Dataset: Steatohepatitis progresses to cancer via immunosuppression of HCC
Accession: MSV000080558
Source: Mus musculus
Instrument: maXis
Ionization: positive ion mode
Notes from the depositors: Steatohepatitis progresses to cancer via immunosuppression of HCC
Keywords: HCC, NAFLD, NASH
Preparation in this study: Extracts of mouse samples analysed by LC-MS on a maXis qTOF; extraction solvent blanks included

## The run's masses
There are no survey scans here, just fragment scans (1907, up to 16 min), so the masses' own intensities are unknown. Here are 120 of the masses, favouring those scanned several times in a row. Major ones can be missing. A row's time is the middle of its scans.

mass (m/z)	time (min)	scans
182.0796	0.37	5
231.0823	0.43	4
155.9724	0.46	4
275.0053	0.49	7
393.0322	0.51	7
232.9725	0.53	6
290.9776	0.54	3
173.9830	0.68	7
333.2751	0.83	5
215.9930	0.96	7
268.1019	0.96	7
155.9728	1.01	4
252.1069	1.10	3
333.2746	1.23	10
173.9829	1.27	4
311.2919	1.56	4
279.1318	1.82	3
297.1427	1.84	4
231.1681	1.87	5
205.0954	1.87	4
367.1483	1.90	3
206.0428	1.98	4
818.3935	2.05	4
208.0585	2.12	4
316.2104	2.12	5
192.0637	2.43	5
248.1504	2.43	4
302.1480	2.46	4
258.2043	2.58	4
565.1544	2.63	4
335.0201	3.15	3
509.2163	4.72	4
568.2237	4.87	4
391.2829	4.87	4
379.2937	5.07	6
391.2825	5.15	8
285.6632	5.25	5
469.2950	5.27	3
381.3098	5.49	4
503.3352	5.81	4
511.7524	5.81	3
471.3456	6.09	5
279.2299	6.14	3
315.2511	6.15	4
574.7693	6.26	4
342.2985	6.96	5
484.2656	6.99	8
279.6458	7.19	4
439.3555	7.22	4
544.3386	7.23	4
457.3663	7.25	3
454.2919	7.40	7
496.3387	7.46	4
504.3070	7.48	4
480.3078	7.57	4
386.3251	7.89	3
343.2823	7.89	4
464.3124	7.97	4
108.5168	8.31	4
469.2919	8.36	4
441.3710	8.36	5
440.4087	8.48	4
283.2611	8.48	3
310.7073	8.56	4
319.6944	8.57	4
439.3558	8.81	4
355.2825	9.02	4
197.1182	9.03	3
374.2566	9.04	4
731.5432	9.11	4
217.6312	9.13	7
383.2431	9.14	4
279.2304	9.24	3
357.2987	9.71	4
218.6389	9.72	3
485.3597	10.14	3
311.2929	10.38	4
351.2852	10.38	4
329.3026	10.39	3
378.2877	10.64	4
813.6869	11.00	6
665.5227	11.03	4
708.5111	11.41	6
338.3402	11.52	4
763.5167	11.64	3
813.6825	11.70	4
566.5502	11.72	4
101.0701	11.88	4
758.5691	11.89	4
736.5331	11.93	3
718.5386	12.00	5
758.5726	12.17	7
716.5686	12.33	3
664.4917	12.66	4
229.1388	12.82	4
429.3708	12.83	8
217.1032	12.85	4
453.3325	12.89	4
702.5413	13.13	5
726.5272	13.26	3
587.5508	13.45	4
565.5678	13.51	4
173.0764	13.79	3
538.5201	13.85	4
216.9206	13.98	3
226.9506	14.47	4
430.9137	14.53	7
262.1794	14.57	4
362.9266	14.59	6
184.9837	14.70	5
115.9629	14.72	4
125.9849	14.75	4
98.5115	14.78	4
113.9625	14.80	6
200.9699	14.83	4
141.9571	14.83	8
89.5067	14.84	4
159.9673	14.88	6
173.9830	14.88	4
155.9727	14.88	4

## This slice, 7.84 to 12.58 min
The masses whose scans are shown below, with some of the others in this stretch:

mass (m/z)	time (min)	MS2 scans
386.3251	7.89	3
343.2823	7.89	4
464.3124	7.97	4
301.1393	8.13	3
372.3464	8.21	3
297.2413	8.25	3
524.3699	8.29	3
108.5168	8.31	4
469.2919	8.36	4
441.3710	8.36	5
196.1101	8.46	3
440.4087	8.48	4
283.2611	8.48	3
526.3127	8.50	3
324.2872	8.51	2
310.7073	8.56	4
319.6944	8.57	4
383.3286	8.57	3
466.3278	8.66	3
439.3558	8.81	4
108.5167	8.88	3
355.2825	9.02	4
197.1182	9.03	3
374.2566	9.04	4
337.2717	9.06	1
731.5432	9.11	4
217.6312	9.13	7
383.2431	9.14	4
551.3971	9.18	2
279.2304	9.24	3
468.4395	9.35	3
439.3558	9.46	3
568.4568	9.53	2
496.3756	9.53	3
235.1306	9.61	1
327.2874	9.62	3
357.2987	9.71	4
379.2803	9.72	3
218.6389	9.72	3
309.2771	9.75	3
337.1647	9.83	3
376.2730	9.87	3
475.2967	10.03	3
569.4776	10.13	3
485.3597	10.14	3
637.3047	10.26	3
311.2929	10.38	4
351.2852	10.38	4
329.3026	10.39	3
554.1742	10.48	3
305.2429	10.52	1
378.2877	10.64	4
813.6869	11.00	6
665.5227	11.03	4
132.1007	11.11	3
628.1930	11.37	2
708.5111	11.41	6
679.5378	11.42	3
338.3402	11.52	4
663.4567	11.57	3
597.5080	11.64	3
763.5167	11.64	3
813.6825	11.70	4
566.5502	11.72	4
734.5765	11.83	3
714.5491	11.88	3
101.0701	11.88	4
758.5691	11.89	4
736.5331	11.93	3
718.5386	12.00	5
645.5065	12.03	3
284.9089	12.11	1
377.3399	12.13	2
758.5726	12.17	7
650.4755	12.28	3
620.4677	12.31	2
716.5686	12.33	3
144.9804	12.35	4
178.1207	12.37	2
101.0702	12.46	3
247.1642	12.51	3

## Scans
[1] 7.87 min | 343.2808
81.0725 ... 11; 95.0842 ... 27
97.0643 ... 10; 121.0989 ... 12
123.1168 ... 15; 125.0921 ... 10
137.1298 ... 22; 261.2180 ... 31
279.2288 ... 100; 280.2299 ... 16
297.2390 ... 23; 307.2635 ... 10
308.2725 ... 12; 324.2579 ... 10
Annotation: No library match. No formula scored well. Precursor loses C2H6O to 297.2390.

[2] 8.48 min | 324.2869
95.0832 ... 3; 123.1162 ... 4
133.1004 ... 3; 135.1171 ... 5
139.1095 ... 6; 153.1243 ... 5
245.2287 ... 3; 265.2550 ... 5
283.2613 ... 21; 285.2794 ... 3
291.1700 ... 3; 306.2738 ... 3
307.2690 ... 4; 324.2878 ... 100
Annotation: Ion formula C20H38NO2+; adduct and structure open. A better scan would help confirm this. (p = 0.94).
Assigned peaks:
- m/z 324.2878 C20H38NO2+ precursor
- m/z 285.2794 C18H37O2+ (loss of C2HN)
- m/z 283.2613 C18H35O2+ (loss of C2H3N)
- m/z 265.2550 C18H33O+ (loss of C2H5NO)
- m/z 245.2287 C18H29+
- m/z 135.1171 C10H15+
- m/z 133.1004 C10H13+
- m/z 123.1162 C9H15+

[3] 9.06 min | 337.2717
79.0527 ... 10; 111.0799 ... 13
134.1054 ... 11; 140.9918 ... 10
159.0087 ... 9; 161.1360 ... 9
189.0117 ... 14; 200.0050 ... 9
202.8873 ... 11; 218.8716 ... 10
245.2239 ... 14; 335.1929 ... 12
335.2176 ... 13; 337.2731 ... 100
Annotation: Ion formula C21H37O3+; adduct and structure open. A better scan would help confirm this.

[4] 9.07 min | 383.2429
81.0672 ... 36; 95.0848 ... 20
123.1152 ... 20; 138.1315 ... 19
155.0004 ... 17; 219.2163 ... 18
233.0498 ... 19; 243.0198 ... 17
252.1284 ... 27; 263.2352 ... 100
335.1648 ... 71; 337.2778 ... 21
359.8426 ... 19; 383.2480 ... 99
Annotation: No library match. No formula scored well.

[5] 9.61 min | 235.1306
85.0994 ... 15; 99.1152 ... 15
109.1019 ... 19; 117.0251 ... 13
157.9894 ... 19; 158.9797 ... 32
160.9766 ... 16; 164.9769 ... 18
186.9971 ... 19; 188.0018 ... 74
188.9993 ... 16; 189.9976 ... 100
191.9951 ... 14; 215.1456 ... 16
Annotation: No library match. No formula scored well. By mass alone: 109.1019 C8H13+, 99.1152 C7H15+, 85.0994 C6H13+.

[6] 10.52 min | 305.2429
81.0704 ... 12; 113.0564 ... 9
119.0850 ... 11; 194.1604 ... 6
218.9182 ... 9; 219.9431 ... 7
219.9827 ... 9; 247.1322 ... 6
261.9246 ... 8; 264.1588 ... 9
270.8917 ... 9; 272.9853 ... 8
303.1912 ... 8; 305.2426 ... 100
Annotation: Ion formula C18H34NaO2+; adduct and structure open. Another ion of the same compound would help confirm this.

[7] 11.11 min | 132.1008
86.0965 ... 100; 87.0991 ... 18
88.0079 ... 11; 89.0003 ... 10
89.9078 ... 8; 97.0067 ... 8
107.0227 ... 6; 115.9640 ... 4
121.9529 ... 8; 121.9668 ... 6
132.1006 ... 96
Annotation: C6H14NO2+; most likely C6H13NO2 as [M+H]+. No structure assigned. (p = 0.96).
Assigned peaks:
- m/z 132.1006 C6H14NO2+ precursor
- m/z 86.0965 C5H12N+ (loss of CH2O2)
Chance of each structure for C6H13NO2 [M+H]+:
- Leucine, CC(C)CC(N)C(=O)O (0.07)
- Isoleucine, CCC(C)C(N)C(=O)O (0.06)
- Norleucine, CCCCC(N)C(=O)O (0.04)
- other (0.83)

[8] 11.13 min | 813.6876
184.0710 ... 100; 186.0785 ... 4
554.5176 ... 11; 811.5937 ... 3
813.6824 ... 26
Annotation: SM 42:2;O2, C47H93N2O6P, [M+H]+; sphingomyelin by its class-specific fragments.

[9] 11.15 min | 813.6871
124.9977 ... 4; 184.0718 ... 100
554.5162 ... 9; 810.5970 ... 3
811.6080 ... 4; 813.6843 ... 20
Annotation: Fragments are those of a sphingomyelin. Mass fits SM 42:2;O2, C47H93N2O6P, as [M+H]+.
Assigned peaks:
- m/z 813.6843 C47H94N2O6P+ precursor
- m/z 184.0718 C5H15NO4P+

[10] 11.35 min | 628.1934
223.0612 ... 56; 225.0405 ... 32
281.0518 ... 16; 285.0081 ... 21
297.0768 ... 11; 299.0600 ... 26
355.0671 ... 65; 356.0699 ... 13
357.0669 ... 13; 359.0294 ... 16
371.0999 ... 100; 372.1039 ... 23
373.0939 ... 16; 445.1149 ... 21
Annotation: The ion is best explained as C27H34NO16+.
Assigned peaks:
- m/z 357.0669 C11H17O13+
- m/z 355.0671 C15H15O10+
- m/z 299.0600 C9H15O11+
- m/z 297.0768 C17H13O5+
- m/z 285.0081 C7H9O12+
- m/z 281.0518 C9H13O10+
- m/z 225.0405 C10H9O6+
- m/z 223.0612 C11H11O5+

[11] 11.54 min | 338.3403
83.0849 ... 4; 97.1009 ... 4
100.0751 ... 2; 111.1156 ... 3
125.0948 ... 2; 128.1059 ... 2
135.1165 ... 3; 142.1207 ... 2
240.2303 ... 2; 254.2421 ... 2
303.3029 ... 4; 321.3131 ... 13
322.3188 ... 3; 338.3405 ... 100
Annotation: C22H44NO+; most likely C22H43NO as [M+H]+. No structure assigned. (p = 0.97).
Assigned peaks:
- m/z 338.3405 C22H44NO+ precursor
- m/z 321.3131 C22H41O+ (loss of NH3)
- m/z 303.3029 C22H39+ (loss of H2O + NH3)
- m/z 240.2303 C15H30NO+ (loss of C7H14)
- m/z 135.1165 C10H15+
- m/z 128.1059 C7H14NO+
- m/z 125.0948 C8H13O+
- m/z 111.1156 C8H15+
- m/z 100.0751 C5H10NO+
- m/z 97.1009 C7H13+
- m/z 83.0849 C6H11+

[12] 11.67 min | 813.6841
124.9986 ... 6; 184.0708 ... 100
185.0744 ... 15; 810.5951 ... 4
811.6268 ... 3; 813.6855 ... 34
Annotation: Lipid: SM 42:2;O2 (C47H93N2O6P, [M+H]+).

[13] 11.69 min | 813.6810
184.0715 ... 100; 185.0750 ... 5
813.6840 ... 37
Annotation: sphingomyelin; SM 42:2;O2; C47H93N2O6P; [M+H]+.
Assigned peaks:
- m/z 813.6840 C47H94N2O6P+ precursor
- m/z 184.0715 C5H15NO4P+

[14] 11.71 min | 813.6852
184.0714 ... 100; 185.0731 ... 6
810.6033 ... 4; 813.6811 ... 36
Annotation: Fragments are those of a sphingomyelin. Mass fits SM 42:2;O2, C47H93N2O6P, as [M+H]+.
Assigned peaks:
- m/z 813.6811 C47H94N2O6P+ precursor
- m/z 184.0714 C5H15NO4P+

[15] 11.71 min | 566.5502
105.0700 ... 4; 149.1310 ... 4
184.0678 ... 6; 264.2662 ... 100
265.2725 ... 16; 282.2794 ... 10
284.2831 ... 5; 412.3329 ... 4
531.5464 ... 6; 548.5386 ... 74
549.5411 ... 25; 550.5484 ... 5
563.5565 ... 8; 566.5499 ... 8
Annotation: Fragments are those of a ceramide. Mass fits Cer 18:1;O2/18:0, C36H71NO3, as [M+H]+.
Assigned peaks:
- m/z 566.5499 C36H72NO3+ precursor
- m/z 548.5386 C36H70NO2+ (loss of H2O)
- m/z 282.2794 C18H36NO+
- m/z 264.2662 C18H34N+
- m/z 149.1310 C11H17+
- m/z 105.0700 C8H9+

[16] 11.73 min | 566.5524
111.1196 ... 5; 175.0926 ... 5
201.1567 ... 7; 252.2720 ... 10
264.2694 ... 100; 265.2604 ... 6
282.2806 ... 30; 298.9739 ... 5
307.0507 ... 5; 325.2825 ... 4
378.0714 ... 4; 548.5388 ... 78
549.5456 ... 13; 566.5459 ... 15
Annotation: [M+H]+ of Cer 18:1;O2/18:0, C36H71NO3 (rule-based lipid annotation). Double-bond positions are not determined.
Assigned peaks:
- m/z 566.5459 C36H72NO3+ precursor
- m/z 548.5388 C36H70NO2+ (loss of H2O)
- m/z 282.2806 C18H36NO+
- m/z 264.2694 C18H34N+

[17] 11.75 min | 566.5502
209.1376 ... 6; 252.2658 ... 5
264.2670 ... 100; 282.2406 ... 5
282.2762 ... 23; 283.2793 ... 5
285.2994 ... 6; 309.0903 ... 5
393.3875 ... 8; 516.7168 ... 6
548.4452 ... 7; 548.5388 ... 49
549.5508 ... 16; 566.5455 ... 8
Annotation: Cer 18:1;O2/18:0, C36H71NO3, [M+H]+; ceramide by its class-specific fragments.
Assigned peaks:
- m/z 566.5455 C36H72NO3+ precursor
- m/z 548.5388 C36H70NO2+ (loss of H2O)
- m/z 282.2762 C18H36NO+
- m/z 282.2406 C17H32NO2+
- m/z 264.2670 C18H34N+
- m/z 252.2658 C17H34N+

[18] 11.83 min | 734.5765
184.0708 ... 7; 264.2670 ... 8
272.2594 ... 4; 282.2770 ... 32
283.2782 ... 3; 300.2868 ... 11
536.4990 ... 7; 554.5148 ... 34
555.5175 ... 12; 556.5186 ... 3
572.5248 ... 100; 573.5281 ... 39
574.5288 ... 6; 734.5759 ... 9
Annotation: C40H80NO10+; most likely C40H79NO10 as [M+H]+. No structure assigned. (p = 0.99). Likely class: Sphingolipids.
Assigned peaks:
- m/z 734.5759 C40H80NO10+ precursor
- m/z 572.5248 C34H70NO5+
- m/z 554.5148 C34H68NO4+
- m/z 536.4990 C34H66NO3+
- m/z 300.2868 C18H38NO2+
- m/z 282.2770 C18H36NO+
- m/z 272.2594 C16H34NO2+
- m/z 264.2670 C18H34N+

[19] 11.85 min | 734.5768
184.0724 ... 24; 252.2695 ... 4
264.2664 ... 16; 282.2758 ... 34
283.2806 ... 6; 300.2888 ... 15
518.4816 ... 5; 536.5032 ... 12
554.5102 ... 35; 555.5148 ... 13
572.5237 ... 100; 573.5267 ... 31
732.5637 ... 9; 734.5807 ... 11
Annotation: C40H80NO10+; most likely C40H79NO10 as [M+H]+. No structure assigned. (p = 0.97).
Assigned peaks:
- m/z 734.5807 C40H80NO10+ precursor
- m/z 572.5237 C34H70NO5+
- m/z 554.5102 C34H68NO4+
- m/z 536.5032 C34H66NO3+
- m/z 518.4816 C30H64NO5+
- m/z 300.2888 C18H38NO2+
- m/z 264.2664 C18H34N+
- m/z 252.2695 C17H34N+

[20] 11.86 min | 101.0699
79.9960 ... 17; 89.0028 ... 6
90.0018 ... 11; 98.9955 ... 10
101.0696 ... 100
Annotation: Tentative composition C4H9N2O+. A better scan would help confirm this.

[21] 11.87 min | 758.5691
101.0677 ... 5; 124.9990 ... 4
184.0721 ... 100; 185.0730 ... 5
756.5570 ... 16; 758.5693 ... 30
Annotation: PC 34:2, C42H80NO8P, [M+H]+; phosphatidylcholine by its class-specific fragments.
Assigned peaks:
- m/z 758.5693 C42H81NO8P+ precursor
- m/z 184.0721 C5H15NO4P+

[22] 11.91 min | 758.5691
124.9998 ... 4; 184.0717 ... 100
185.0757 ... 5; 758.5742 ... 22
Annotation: Level 3: PC 34:2 | C42H80NO8P | [M+H]+.
Assigned peaks:
- m/z 758.5742 C42H81NO8P+ precursor
- m/z 184.0717 C5H15NO4P+
- m/z 124.9998 C2H6O4P+

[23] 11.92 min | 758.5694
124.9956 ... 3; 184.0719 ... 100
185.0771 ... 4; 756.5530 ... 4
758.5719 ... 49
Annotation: Level 3: PC 34:2 | C42H80NO8P | [M+H]+. Sum composition; the individual chains are not resolved.
Assigned peaks:
- m/z 758.5719 C42H81NO8P+ precursor
- m/z 184.0719 C5H15NO4P+

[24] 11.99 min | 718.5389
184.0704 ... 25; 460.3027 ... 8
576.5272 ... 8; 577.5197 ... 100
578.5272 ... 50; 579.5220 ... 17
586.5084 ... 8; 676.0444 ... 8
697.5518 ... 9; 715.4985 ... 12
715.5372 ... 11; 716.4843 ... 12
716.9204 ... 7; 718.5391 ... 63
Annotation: Ion formula C39H77NO8P+; adduct and structure open. (p = 1.00). Likely class: Glycerophospholipids.
Assigned peaks:
- m/z 718.5391 C39H77NO8P+ precursor
- m/z 578.5272 C33H73NO4P+
- m/z 577.5197 C37H69O4+
- m/z 460.3027 C20H47NO8P+

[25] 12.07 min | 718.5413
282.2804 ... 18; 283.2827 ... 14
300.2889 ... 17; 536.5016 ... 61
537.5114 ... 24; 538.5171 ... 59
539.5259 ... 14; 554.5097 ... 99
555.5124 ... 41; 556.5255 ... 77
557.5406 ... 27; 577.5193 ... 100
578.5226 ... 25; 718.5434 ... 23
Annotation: Tentative composition C39H77NO8P+. (p = 0.74).
Assigned peaks:
- m/z 718.5434 C39H77NO8P+ precursor
- m/z 577.5193 C37H69O4+
- m/z 538.5171 C34H68NO3+
- m/z 536.5016 C34H66NO3+
- m/z 300.2889 C18H38NO2+
- m/z 282.2804 C18H36NO+

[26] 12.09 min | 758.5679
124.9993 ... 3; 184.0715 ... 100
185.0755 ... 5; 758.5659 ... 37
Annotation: A weak lead: PC 34:2, C42H80NO8P, [M+H]+. (p = 0.52).
Assigned peaks:
- m/z 758.5659 C42H81NO8P+ precursor
- m/z 184.0715 C5H15NO4P+

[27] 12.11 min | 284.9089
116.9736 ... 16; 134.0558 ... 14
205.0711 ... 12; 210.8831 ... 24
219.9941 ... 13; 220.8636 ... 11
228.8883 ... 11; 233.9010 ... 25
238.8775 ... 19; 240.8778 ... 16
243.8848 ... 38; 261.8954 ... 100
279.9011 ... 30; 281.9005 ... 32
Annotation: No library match. No formula scored well.

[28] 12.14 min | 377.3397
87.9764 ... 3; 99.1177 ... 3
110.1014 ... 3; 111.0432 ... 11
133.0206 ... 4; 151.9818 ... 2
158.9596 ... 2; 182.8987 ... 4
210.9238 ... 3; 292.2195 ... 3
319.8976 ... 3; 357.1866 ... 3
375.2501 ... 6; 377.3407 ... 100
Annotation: Tentative composition C25H45O2+. A better scan would help confirm this.

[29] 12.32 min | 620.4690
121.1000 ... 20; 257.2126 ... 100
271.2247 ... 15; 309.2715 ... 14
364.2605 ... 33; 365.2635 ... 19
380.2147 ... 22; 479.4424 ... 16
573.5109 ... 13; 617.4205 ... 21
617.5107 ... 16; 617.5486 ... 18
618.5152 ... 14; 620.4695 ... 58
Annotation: C33H67NO7P+; most likely C33H66NO7P as [M+H]+. No structure assigned. A better scan would help confirm this. (p = 0.93).
Assigned peaks:
- m/z 620.4695 C33H67NO7P+ precursor
- m/z 479.4424 C31H59O3+
- m/z 364.2605 C18H39NO4P+
- m/z 271.2247 C16H31O3+
- m/z 257.2126 C15H29O3+
- m/z 121.1000 C9H13+

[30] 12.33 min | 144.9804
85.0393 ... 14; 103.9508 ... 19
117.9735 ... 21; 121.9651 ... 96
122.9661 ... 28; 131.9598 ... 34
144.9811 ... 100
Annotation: Likely inorganic or metal-containing ion. (p = 0.80)

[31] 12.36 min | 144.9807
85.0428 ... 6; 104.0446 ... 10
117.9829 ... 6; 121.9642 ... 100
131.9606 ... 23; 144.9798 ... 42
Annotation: Likely inorganic or metal-containing ion. A better scan would help confirm this. (p = 0.77)

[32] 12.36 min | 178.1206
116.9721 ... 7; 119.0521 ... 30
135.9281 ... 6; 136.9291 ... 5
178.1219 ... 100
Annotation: Ion formula C11H16NO+; adduct and structure open. A better scan would help confirm this.

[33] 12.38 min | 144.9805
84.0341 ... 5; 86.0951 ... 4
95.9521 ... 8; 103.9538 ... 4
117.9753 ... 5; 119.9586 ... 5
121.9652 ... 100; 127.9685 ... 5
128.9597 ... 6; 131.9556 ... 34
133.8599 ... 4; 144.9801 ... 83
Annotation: Likely inorganic or metal-containing ion. A better scan would help confirm this. (p = 0.56)

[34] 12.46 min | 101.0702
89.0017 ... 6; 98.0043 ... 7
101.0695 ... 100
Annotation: Tentative composition C4H9N2O+. A better scan would help confirm this.

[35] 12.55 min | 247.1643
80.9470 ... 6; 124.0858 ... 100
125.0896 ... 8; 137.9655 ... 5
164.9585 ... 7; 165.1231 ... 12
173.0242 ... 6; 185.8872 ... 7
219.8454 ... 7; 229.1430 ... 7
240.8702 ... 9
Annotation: Tentative composition C12H19N6+. A better scan would help confirm this. (p = 0.83).
Assigned peaks:
- m/z 124.0858 C6H10N3+

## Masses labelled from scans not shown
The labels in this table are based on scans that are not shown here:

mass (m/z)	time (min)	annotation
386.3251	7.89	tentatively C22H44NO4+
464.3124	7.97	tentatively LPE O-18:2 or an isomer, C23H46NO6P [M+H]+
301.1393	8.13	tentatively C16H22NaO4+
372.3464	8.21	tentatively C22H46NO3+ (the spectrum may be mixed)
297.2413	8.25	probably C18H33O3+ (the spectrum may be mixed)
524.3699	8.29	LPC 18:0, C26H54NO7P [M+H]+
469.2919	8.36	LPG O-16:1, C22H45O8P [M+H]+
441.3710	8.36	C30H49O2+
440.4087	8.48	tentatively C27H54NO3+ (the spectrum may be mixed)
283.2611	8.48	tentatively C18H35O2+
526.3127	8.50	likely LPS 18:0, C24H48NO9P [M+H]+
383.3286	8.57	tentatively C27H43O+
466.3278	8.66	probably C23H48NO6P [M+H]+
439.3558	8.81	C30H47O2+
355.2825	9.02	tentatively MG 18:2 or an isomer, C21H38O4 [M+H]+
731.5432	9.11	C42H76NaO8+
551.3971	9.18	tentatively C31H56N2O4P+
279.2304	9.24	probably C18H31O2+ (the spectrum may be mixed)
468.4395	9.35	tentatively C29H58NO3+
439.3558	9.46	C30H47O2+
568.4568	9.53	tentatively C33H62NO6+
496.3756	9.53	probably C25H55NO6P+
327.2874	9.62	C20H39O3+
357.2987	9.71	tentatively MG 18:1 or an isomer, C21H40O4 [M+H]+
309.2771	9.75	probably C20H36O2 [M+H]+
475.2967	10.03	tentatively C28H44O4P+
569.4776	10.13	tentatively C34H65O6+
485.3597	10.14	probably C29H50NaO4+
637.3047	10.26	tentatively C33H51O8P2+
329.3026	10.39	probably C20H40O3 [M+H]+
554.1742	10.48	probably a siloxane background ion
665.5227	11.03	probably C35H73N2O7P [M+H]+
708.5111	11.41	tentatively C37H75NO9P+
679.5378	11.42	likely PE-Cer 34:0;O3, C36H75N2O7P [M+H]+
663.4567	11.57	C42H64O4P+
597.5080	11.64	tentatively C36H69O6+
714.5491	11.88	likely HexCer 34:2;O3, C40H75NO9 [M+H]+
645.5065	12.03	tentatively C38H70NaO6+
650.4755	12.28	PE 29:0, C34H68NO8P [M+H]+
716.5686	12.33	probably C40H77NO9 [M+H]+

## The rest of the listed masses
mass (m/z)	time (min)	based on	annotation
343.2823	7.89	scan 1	not assigned
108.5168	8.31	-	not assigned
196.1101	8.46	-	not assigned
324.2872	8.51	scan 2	probably C20H38NO2+
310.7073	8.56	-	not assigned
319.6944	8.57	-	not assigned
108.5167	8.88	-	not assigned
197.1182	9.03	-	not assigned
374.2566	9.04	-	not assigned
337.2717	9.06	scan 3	probably C21H37O3+
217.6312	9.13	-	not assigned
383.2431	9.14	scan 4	not assigned
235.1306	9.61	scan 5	not assigned
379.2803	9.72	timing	probably [M+Na]+ of the molecule that gives 357.2987 (tentatively MG 18:1 or an isomer)
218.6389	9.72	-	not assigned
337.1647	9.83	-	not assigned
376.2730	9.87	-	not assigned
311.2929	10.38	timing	probably [M+H-H2O]+ of the molecule that gives 329.3026 (C20H40O3)
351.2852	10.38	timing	probably [M+Na]+ of the molecule that gives 329.3026 (C20H40O3)
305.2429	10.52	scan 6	probably C18H34NaO2+
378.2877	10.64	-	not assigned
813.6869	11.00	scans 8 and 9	SM 42:2;O2, C47H93N2O6P [M+H]+
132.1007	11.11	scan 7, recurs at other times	probably C6H13NO2 [M+H]+ (perhaps background, or a peak's tail)
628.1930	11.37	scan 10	C27H34NO16+
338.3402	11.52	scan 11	probably C22H43NO [M+H]+
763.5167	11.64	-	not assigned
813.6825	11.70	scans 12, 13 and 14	SM 42:2;O2, C47H93N2O6P [M+H]+
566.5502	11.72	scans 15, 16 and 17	Cer 18:1;O2/18:0, C36H71NO3 [M+H]+
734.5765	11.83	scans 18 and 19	probably C40H79NO10 [M+H]+
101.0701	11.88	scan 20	tentatively C4H9N2O+
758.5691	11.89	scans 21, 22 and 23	PC 34:2, C42H80NO8P [M+H]+
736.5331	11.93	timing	probably [M+Na]+ of the molecule that gives 714.5491 (likely HexCer 34:2;O3)
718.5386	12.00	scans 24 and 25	C39H77NO8P+
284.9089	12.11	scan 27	not assigned
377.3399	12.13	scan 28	tentatively C25H45O2+
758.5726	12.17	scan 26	tentatively PC 34:2, C42H80NO8P [M+H]+
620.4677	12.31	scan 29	probably C33H66NO7P [M+H]+
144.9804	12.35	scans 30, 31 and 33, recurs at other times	probably an inorganic or metal-containing ion (perhaps background, or a peak's tail)
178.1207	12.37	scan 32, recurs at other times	probably C11H16NO+ (perhaps background, or a peak's tail)
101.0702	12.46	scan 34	tentatively C4H9N2O+
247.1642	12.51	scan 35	tentatively C12H19N6+

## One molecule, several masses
- At 9.71 min, 2 masses probably come from one molecule, tentatively MG 18:1 or an isomer (C21H40O4): 357.2987 [M+H]+ and 379.2803 [M+Na]+.
- At 10.39 min, 3 masses probably come from one molecule, C20H40O3: 329.3026 [M+H]+, 351.2852 [M+Na]+ and 311.2929 [M+H-H2O]+.
- At 11.88 min, 2 masses probably come from one molecule, likely HexCer 34:2;O3 (C40H75NO9): 714.5491 [M+H]+ and 736.5331 [M+Na]+.